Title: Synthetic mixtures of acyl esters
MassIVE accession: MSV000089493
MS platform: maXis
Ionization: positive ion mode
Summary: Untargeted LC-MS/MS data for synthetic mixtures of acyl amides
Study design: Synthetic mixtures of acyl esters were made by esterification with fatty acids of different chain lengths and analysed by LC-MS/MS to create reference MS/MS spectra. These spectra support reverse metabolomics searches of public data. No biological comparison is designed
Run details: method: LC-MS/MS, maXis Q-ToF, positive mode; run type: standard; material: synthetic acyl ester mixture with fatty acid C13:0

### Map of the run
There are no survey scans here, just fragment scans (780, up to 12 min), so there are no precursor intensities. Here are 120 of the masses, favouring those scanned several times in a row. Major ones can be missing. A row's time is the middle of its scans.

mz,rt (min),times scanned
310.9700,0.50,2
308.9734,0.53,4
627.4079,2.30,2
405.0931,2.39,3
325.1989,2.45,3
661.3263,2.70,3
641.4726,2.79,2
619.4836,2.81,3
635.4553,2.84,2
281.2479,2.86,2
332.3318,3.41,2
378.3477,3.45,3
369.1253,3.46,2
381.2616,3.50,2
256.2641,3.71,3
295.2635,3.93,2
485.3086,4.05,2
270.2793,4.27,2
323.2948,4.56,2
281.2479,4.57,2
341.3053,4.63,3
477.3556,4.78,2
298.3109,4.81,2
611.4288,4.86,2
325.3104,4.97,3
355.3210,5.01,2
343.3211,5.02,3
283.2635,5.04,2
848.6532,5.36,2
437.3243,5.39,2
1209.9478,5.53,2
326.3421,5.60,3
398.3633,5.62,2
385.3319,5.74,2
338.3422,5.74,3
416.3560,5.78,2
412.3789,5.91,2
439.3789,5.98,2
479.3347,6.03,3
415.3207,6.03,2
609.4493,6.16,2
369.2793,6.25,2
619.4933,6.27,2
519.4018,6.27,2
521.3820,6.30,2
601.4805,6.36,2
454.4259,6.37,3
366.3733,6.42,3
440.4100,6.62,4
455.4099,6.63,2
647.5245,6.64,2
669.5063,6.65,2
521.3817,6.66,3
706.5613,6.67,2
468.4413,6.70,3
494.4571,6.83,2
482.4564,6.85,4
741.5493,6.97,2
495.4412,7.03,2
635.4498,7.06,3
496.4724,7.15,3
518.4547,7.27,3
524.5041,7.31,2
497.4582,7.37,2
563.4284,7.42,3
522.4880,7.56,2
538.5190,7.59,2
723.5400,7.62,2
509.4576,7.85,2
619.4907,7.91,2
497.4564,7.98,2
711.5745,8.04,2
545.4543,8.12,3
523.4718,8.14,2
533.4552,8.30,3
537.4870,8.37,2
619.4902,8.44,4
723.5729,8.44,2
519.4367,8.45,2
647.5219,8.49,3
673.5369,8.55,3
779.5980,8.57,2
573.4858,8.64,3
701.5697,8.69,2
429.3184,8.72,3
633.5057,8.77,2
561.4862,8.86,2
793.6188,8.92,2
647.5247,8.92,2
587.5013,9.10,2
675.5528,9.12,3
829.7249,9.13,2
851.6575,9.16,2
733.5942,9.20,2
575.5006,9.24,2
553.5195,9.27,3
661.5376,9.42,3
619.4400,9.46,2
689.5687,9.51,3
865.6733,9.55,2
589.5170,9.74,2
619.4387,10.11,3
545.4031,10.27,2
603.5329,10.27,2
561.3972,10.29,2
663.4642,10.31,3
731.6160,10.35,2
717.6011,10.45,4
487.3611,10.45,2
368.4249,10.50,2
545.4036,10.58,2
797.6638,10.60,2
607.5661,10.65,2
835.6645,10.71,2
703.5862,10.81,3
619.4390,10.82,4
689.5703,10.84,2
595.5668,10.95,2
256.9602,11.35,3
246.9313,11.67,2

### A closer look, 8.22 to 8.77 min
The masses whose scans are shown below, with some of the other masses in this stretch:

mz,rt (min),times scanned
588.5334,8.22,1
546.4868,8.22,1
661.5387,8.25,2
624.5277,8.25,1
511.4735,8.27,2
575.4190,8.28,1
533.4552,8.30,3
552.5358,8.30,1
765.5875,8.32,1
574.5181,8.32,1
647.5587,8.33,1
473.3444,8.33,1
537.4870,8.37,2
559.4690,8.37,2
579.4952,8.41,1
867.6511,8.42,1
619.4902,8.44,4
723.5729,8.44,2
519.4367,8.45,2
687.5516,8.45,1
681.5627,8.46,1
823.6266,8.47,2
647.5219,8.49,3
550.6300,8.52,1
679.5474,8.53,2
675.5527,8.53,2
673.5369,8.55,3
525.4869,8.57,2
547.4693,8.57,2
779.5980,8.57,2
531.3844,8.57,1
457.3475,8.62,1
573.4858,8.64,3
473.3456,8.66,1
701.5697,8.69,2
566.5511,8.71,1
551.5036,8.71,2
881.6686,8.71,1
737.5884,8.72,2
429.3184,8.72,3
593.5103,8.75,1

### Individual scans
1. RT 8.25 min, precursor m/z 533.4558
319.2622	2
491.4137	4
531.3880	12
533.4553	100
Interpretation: Tentative composition C32H62NaO4+. This scan alone may not settle the call.

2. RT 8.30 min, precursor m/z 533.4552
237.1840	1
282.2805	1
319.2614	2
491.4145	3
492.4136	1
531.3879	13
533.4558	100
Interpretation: Tentative composition C32H62NaO4+. This scan alone may not settle the call.

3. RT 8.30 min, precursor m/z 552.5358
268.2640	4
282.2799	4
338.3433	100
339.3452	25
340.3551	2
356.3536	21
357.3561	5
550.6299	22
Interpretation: Composition C35H70NO3+; not identified further.

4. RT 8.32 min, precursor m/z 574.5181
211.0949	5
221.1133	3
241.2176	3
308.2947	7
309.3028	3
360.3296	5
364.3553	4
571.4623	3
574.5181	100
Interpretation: Composition C35H69NNaO3+; not identified further. Another ion of the same compound would help confirm this.

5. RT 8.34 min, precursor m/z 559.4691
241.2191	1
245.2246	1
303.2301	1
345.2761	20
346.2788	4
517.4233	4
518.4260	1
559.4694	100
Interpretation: Tentative composition C34H64NaO4+. This scan alone may not settle the call. Estimated probability 0.75.
Peak formulas, by exact mass: 559.4694 = C34H64NaO4+ (precursor); 517.4233 = C31H58NaO4+; 345.2761 = C21H38NaO2+

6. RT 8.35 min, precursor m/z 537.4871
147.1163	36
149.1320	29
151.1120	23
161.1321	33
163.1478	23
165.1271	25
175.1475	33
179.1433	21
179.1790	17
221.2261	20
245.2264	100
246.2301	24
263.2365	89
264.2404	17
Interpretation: Tentative composition C34H65O4+. Estimated probability 0.87. Likely class: Fatty Acyls.
Peak formulas, by exact mass: 263.2365 = C18H31O+; 245.2264 = C18H29+; 221.2261 = C16H29+; 179.1790 = C13H23+; 179.1433 = C12H19O+; 175.1475 = C13H19+; 165.1271 = C11H17O+; 163.1478 = C12H19+; 161.1321 = C12H17+; 151.1120 = C10H15O+; 149.1320 = C11H17+; 147.1163 = C11H15+

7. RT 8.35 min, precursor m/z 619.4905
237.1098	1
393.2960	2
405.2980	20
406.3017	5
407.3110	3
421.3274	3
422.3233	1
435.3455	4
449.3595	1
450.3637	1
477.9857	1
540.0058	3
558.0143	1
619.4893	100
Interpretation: Tentative composition C36H68NaO6+. This scan alone may not settle the call. Estimated probability 0.69.
Peak formulas, by exact mass: 619.4893 = C36H68NaO6+ (precursor); 449.3595 = C26H50NaO4+; 421.3274 = C24H46NaO4+; 405.2980 = C23H42NaO4+; 237.1098 = C11H18NaO4+

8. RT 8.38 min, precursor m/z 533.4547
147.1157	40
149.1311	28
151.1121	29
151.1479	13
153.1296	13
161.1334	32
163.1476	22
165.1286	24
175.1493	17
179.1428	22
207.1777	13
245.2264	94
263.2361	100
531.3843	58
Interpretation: Likely formula C32H62O4 ([M+Na]+, ion C32H62NaO4+). Estimated probability 0.85. Likely class: Fatty Acyls. Another ion of the same compound would help confirm this.
Peak formulas, by exact mass: 263.2361 = C18H31O+; 245.2264 = C18H29+; 179.1428 = C12H19O+; 163.1476 = C12H19+; 161.1334 = C12H17+; 151.1479 = C11H19+; 151.1121 = C10H15O+

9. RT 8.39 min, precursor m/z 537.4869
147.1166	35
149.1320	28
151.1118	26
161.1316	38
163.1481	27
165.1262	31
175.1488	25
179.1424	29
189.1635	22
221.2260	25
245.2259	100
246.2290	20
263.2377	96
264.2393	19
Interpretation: Tentative composition C34H65O4+. Estimated probability 0.87. Likely class: Fatty Acyls.
Peak formulas, by exact mass: 263.2377 = C18H31O+; 245.2259 = C18H29+; 221.2260 = C16H29+; 189.1635 = C14H21+; 179.1424 = C12H19O+; 175.1488 = C13H19+; 163.1481 = C12H19+; 161.1316 = C12H17+; 151.1118 = C10H15O+; 149.1320 = C11H17+; 147.1166 = C11H15+

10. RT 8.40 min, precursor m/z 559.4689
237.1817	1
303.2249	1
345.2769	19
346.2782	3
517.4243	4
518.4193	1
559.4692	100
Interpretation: Tentative composition C34H64NaO4+. This scan alone may not settle the call. Estimated probability 0.66.
Peak formulas, by exact mass: 559.4692 = C34H64NaO4+ (precursor); 345.2769 = C21H38NaO2+

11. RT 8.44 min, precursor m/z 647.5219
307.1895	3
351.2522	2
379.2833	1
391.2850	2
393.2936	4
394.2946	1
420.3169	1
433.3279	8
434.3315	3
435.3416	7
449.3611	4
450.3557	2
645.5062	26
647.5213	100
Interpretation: Composition C38H72NaO6+; not identified further. This scan alone may not settle the call.

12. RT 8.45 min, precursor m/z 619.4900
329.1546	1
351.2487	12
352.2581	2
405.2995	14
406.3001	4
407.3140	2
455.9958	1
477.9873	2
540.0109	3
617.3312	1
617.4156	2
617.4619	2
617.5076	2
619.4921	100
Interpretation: Tentative composition C36H68NaO6+. This scan alone may not settle the call.

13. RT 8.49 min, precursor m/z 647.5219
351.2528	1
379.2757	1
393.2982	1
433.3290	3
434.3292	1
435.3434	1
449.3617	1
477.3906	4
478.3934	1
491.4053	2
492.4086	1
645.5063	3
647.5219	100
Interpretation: Tentative composition C38H72NaO6+.
Peak formulas, by exact mass: 647.5219 = C38H72NaO6+ (precursor); 477.3906 = C28H54NaO4+; 449.3617 = C28H49O4+; 435.3434 = C25H48NaO4+; 433.3290 = C25H46NaO4+; 393.2982 = C22H42NaO4+; 351.2528 = C21H35O4+

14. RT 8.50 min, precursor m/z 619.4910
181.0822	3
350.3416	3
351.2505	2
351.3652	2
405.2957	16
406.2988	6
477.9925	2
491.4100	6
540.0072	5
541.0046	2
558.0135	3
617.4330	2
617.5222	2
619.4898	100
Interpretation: Tentative composition C36H68NaO6+. This scan alone may not settle the call.

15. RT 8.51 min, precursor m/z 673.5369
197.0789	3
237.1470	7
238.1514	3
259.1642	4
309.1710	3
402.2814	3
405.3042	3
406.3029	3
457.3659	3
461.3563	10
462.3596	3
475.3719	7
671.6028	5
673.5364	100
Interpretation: Tentative composition C40H74NaO6+. This scan alone may not settle the call.

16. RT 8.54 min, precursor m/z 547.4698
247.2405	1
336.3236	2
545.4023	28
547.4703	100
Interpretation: Composition C33H64NaO4+; not identified further. Another ion of the same compound would help confirm this.

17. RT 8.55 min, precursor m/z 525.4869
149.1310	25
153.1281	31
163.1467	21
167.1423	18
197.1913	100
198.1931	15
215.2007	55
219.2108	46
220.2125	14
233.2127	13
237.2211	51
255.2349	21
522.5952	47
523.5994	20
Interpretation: Tentative composition C33H65O4+. This scan alone may not settle the call.

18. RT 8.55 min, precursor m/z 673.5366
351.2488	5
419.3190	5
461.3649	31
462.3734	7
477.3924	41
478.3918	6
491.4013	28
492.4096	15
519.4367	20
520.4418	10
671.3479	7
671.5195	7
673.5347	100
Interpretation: Tentative composition C40H74NaO6+. This scan alone may not settle the call.

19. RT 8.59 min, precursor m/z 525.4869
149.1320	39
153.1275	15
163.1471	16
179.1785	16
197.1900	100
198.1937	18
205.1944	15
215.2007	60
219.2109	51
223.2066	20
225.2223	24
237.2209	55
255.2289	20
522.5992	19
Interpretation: Composition C33H65O4+; not identified further. Estimated probability 0.94. Likely class: Fatty Acyls.
Peak formulas, by exact mass: 237.2209 = C16H29O+; 219.2109 = C16H27+; 215.2007 = C13H27O2+; 205.1944 = C15H25+; 197.1900 = C13H25O+; 179.1785 = C13H23+; 163.1471 = C12H19+; 153.1275 = C10H17O+; 149.1320 = C11H17+

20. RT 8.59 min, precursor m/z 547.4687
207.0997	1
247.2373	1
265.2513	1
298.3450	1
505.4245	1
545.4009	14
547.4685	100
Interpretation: Composition C33H64NaO4+; not identified further. Another ion of the same compound would help confirm this.

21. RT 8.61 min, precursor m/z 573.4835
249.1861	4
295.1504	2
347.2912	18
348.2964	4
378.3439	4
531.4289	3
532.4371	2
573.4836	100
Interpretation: Ranked ion formulas (unconfirmed): C32H65N2O6+, score 0.08. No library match.

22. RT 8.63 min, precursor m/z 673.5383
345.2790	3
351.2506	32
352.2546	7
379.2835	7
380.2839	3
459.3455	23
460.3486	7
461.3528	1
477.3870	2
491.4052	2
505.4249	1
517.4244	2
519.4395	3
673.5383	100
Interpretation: Tentative composition C40H74NaO6+. This scan alone may not settle the call. Estimated probability 0.74.
Peak formulas, by exact mass: 673.5383 = C40H74NaO6+ (precursor); 517.4244 = C33H57O4+; 459.3455 = C27H48NaO4+; 379.2835 = C23H39O4+; 351.2506 = C19H36NaO4+; 345.2790 = C23H37O2+

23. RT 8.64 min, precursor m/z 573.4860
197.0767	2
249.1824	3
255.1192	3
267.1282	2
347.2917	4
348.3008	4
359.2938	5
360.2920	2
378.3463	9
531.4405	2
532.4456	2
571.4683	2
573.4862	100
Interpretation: Tentative composition C35H66NaO4+. This scan alone may not settle the call.

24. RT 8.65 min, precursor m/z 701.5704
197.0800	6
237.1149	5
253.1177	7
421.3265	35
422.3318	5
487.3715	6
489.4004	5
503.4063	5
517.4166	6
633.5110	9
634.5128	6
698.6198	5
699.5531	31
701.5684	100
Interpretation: Tentative composition C44H77O6+. This scan alone may not settle the call.

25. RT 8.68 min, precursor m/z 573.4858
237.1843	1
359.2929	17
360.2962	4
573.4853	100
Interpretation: Tentative composition C35H66NaO4+. This scan alone may not settle the call. Estimated probability 0.70.
Peak formulas, by exact mass: 573.4853 = C35H66NaO4+ (precursor); 359.2929 = C22H40NaO2+

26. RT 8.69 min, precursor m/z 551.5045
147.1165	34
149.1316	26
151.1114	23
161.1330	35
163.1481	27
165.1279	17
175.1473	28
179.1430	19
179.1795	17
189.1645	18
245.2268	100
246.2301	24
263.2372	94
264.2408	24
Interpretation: Composition C35H67O4+; not identified further. Estimated probability 1.00. Likely class: Fatty Acyls.
Peak formulas, by exact mass: 263.2372 = C18H31O+; 245.2268 = C18H29+; 189.1645 = C14H21+; 179.1795 = C13H23+; 179.1430 = C12H19O+; 175.1473 = C13H19+; 165.1279 = C11H17O+; 163.1481 = C12H19+; 161.1330 = C12H17+; 151.1114 = C10H15O+; 149.1316 = C11H17+; 147.1165 = C11H15+

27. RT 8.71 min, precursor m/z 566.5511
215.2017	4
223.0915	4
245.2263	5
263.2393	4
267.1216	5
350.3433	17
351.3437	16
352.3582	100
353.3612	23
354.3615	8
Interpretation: Composition C36H72NO3+; not identified further. This scan alone may not settle the call. Estimated probability 0.97.
Chance of each structure for C36H71NO3 [M+H]+: N-hexadecanoyl-N-(2-hydroxyethyl)octadecanamide, CCCCCCCCCCCCCCCCCC(=O)N(CCO)C(=O)CCCCCCCCCCCCCCC, p=0.10; none of these, p=0.90
Peak formulas, by exact mass: 352.3582 = C23H46NO+; 245.2263 = C18H29+

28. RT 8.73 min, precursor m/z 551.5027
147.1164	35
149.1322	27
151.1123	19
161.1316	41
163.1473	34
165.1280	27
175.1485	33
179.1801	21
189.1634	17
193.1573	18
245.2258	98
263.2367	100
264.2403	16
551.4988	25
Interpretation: Composition C35H67O4+; not identified further. Estimated probability 1.00. Likely class: Fatty Acyls.
Peak formulas, by exact mass: 551.4988 = C35H67O4+ (precursor); 263.2367 = C18H31O+; 245.2258 = C18H29+; 189.1634 = C14H21+; 179.1801 = C13H23+; 175.1485 = C13H19+; 165.1280 = C11H17O+; 163.1473 = C12H19+; 161.1316 = C12H17+; 151.1123 = C10H15O+; 149.1322 = C11H17+; 147.1164 = C11H15+

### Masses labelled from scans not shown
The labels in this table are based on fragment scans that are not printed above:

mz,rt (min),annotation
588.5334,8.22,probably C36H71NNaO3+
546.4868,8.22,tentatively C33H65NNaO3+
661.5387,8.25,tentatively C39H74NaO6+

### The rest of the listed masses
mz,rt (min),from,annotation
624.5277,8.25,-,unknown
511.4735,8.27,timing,probably [M+H]+ of the molecule that gives 533.4552 (C32H62O4)
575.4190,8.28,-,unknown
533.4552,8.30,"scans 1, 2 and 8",probably C32H62O4 [M+Na]+
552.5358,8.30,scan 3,probably C35H70NO3+
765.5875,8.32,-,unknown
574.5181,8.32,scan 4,probably C35H69NNaO3+
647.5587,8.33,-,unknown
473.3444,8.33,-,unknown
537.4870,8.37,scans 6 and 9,tentatively C34H65O4+
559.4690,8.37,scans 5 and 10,tentatively C34H64NaO4+
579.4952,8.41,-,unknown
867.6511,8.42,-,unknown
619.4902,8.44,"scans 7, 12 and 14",tentatively C36H68NaO6+
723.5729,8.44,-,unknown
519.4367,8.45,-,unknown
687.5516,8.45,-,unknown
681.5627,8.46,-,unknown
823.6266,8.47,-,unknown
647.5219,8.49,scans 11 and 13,probably C38H72NaO6+
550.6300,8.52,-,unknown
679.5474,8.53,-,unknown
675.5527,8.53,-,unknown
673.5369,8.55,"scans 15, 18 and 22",tentatively C40H74NaO6+
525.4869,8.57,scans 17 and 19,tentatively C33H65O4+
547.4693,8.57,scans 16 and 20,probably C33H64NaO4+
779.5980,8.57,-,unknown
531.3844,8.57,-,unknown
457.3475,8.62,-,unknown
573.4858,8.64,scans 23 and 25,tentatively C35H66NaO4+
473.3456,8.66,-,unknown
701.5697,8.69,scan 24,tentatively C44H77O6+
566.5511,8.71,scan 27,probably C36H72NO3+
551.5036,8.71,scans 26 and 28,C35H67O4+
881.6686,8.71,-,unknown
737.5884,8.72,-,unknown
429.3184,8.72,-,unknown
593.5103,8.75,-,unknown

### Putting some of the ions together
- At 8.30 min, 2 masses probably come from one molecule, C32H62O4: 533.4552 [M+Na]+ and 511.4735 [M+H]+.